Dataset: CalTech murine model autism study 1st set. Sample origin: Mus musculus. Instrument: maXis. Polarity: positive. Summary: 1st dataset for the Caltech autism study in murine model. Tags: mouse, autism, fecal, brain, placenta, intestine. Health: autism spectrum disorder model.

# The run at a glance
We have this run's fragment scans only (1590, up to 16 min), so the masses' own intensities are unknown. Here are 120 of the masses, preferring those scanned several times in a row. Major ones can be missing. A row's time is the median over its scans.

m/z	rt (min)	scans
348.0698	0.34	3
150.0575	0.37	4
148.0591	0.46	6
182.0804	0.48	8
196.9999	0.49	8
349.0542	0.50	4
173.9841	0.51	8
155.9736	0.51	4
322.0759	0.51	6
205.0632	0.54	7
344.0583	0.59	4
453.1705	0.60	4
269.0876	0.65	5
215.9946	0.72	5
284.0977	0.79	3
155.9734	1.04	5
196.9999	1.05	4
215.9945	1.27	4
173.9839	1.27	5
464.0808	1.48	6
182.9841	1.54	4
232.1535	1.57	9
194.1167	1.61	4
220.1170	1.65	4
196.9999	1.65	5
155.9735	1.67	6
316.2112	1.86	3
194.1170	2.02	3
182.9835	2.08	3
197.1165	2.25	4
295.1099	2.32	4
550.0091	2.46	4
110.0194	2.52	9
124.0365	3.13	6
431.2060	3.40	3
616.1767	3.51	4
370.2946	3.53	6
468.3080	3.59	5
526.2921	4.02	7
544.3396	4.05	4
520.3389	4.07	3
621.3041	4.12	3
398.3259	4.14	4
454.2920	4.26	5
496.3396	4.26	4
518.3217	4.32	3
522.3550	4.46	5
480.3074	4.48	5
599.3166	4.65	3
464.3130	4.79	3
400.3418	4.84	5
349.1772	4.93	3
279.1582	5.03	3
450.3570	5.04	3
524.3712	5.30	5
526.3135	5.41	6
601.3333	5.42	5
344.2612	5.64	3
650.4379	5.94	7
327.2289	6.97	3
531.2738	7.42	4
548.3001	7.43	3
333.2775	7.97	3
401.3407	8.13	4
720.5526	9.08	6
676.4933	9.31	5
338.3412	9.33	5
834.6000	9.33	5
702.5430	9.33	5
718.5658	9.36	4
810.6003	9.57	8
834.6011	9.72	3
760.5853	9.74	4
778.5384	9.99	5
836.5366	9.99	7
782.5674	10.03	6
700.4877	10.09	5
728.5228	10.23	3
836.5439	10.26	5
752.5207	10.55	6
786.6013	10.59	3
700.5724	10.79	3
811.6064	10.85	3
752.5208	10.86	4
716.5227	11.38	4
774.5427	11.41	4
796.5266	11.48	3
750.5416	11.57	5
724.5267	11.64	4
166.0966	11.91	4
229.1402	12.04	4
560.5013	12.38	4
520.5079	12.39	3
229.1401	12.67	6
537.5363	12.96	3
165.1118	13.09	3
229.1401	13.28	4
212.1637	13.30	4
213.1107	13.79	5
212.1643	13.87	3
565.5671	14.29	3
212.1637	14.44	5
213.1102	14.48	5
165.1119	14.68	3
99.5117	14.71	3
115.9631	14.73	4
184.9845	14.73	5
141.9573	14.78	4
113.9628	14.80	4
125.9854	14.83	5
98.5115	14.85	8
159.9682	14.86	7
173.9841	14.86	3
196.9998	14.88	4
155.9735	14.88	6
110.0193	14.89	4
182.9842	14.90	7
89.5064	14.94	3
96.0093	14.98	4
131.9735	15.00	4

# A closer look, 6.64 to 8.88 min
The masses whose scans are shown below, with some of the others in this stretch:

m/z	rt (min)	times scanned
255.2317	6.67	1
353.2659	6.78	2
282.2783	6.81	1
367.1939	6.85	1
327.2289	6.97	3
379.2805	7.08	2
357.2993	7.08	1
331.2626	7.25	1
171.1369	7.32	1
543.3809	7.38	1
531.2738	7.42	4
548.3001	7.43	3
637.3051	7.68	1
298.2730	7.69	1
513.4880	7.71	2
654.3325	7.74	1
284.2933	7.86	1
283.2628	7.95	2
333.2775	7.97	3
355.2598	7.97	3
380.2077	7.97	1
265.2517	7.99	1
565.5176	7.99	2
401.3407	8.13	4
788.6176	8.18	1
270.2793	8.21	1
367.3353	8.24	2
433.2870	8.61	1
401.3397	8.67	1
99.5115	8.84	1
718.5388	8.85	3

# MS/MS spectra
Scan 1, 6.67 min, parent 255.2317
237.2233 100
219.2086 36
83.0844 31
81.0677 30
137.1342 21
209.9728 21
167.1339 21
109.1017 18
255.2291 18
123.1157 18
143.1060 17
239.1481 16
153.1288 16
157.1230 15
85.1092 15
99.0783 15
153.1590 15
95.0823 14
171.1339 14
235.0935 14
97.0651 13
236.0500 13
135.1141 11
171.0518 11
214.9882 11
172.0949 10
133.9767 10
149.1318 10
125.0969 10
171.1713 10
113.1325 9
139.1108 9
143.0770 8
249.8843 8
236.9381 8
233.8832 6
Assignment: Composition C16H31O2+; not identified further.

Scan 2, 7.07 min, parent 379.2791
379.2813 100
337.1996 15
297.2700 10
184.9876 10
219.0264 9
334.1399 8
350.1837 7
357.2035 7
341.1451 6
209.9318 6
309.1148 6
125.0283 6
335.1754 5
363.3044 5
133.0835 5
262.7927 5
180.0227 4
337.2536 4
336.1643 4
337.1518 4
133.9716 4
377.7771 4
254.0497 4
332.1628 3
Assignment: Composition C21H40NaO4+; not identified further. This ion alone may not settle the call.

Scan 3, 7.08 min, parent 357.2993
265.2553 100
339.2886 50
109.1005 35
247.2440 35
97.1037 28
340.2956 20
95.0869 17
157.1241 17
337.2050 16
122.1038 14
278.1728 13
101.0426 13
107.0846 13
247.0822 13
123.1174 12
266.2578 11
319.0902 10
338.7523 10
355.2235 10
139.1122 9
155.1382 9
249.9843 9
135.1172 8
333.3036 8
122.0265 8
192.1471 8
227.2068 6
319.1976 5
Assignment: Likely formula C21H40O4 ([M+H]+, ion C21H41O4+).

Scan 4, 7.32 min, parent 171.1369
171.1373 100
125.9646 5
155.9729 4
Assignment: Ion formula probably C10H19O2+. A better scan would help confirm this.

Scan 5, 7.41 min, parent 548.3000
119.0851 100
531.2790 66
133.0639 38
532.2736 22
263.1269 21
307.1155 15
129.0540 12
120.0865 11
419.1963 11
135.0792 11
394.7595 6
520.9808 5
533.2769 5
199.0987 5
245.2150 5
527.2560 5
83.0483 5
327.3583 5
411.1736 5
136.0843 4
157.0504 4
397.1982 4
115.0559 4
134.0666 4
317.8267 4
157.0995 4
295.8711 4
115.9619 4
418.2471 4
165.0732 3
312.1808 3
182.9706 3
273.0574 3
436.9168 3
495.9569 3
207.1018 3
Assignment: Ion formula probably C34H38N5O2+. A better scan would help confirm this.
Peak formulas, by exact mass: 83.0483 C5H7O+; 119.0851 C9H11+; 133.0639 C9H9O+; 135.0792 C9H11O+; 157.0504 C8H5N4+; 263.1269 C16H15N4+; 307.1155 C17H15N4O2+; 397.1982 C25H25N4O+; 411.1736 C31H23O+; 419.1963 C30H27O2+

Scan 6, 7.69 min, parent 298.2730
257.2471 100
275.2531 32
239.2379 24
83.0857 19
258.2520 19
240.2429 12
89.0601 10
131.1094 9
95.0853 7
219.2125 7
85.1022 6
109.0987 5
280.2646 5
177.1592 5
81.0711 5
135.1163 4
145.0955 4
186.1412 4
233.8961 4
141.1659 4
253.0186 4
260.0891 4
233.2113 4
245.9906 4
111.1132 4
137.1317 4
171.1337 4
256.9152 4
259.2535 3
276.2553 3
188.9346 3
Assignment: Composition C18H36NO2+; not identified further. A better scan would help confirm this.
Peak formulas, by exact mass: 83.0857 C6H11+; 95.0853 C7H11+; 135.1163 C10H15+; 257.2471 C16H33O2+ (C2H3N lost)

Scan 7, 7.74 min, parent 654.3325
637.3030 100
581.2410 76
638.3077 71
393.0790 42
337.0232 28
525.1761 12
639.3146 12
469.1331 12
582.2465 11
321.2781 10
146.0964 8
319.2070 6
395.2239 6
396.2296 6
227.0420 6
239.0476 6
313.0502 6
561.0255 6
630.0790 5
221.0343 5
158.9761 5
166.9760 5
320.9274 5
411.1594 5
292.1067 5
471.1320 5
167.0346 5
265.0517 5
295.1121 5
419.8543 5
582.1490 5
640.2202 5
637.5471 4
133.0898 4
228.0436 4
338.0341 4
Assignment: Ion formula probably C33H54NO8P2+. This spectrum alone may not be enough to confirm it.
Chance of each structure for C33H50O8P2 [M+NH4]+: CC(C)(C)c1ccc(OP2(=O)OCC3(CO2)COP(=O)(Oc2ccc(C(C)(C)C)cc2C(C)(C)C)OC3)c(C(C)(C)C)c1 (0.30); none of these (0.70)
Peak formulas, by exact mass: 221.0343 C11H10O3P+; 295.1121 C22H15O+; 321.2781 C21H37O2+; 396.2296 C21H35NO4P+; 471.1320 C21H29O8P2+; 525.1761 C25H35O8P2+; 581.2410 C29H43O8P2+ (C4H11N lost); 637.3030 C33H51O8P2+ (NH3 lost); 638.3077 C33H52O8P2+•

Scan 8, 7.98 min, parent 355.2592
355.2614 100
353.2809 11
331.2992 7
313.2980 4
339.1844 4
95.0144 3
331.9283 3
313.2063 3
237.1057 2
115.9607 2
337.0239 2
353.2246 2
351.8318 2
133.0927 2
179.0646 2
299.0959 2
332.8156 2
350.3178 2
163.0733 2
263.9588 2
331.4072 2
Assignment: Composition C22H36NaO2+; not identified further. This ion alone may not settle the call.

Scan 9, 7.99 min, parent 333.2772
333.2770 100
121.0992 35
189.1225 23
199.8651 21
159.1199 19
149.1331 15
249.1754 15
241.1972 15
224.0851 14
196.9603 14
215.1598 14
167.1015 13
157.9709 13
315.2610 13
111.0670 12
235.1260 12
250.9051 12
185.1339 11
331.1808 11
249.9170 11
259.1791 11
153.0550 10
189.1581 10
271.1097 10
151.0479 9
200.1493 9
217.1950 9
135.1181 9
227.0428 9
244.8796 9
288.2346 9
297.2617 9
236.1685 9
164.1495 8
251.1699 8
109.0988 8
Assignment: Ion formula probably C22H37O2+. Much of the strong signal is not assigned to this ion.

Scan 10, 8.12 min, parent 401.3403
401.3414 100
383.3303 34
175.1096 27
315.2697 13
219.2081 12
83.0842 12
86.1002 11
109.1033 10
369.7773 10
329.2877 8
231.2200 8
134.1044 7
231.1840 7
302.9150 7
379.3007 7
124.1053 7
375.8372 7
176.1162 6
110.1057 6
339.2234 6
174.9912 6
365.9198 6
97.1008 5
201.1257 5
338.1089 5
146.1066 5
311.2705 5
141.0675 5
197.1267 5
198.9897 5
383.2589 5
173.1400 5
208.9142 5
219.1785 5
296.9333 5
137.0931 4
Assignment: Composition C27H45O2+; not identified further.

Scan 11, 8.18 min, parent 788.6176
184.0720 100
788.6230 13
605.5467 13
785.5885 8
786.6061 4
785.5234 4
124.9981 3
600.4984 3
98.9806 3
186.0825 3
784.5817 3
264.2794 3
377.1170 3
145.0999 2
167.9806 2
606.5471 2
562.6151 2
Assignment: PC 36:1, C44H86NO8P, [M+H]+; phosphatidylcholine by its class-specific fragments.
Peak formulas, by exact mass: 184.0720 C5H15NO4P+; 605.5467 C39H73O4+

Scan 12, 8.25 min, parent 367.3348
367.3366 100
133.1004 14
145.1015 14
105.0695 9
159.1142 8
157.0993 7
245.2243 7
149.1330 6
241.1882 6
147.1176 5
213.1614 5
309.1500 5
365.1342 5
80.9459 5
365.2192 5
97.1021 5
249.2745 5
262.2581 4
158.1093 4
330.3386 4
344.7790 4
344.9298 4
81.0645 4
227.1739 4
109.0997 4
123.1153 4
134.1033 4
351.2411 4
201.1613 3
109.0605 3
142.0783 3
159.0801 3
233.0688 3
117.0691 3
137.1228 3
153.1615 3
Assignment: Ion formula probably C27H43+.

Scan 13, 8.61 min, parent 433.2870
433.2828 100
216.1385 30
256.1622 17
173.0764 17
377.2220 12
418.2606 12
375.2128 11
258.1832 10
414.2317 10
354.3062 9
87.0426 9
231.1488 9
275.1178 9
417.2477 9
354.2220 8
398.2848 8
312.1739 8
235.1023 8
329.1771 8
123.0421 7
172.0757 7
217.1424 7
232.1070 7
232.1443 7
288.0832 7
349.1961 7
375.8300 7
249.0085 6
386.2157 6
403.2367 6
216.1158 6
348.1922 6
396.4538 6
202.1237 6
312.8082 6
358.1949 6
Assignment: Ion formula probably C28H37N2O2+. A better scan would help confirm this.

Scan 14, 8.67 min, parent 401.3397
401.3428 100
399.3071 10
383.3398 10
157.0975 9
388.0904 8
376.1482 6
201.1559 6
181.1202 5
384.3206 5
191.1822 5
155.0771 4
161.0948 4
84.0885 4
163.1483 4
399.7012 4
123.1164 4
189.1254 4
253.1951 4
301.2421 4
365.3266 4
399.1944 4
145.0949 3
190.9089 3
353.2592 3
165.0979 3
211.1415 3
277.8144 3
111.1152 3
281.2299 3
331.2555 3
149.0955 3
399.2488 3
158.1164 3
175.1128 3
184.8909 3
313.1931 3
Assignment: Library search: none. Formula: undetermined. By mass alone: 163.1483 C12H19+, 123.1164 C9H15+, 111.1152 C8H15+.

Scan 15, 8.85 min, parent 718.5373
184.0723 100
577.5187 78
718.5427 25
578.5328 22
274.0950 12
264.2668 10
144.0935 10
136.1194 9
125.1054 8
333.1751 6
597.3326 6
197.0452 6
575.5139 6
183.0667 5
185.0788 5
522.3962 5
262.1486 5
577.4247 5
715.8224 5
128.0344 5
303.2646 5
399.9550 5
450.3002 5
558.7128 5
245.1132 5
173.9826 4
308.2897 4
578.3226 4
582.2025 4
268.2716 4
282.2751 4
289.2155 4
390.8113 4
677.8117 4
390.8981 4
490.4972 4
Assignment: Composition C39H77NO8P+; not identified further. Likely class: Glycerophospholipids.
Peak formulas, by exact mass: 128.0344 C5H6NO3+; 184.0723 C5H15NO4P+; 185.0788 C9H13O4+; 245.1132 C8H22O6P+; 264.2668 C18H34N+; 274.0950 C12H19O5P+•; 289.2155 C19H29O2+; 575.5139 C34H72O4P+; 577.5187 C37H69O4+; 718.5427 C39H77NO8P+ precursor

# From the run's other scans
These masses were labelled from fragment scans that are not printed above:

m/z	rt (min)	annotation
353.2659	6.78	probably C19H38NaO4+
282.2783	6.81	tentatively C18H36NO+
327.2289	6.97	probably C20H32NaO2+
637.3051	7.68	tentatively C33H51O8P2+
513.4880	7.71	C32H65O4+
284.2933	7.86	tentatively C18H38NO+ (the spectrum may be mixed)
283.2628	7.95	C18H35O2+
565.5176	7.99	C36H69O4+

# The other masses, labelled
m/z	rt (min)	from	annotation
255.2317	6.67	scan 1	probably C16H31O2+
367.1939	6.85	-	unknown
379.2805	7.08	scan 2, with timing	probably [M+Na]+ of the molecule that gives 357.2993 (C21H40O4)
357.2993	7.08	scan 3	probably C21H40O4 [M+H]+
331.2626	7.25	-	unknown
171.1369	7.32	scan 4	tentatively C10H19O2+
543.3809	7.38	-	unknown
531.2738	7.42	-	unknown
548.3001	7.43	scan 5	tentatively C34H38N5O2+
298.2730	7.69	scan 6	probably C18H36NO2+
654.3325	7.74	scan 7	tentatively C33H54NO8P2+
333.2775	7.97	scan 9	tentatively C22H37O2+ (the spectrum may be mixed)
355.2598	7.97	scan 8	probably C22H36NaO2+
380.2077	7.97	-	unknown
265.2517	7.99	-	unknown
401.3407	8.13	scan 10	probably C27H45O2+
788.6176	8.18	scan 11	PC 36:1, C44H86NO8P [M+H]+
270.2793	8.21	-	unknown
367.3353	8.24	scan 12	tentatively C27H43+
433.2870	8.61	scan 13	tentatively C28H37N2O2+
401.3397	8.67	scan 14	unknown
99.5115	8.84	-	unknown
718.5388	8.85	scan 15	C39H77NO8P+

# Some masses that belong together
- At 7.08 min, 2 masses probably come from one molecule, C21H40O4: 357.2993 [M+H]+ and 379.2805 [M+Na]+.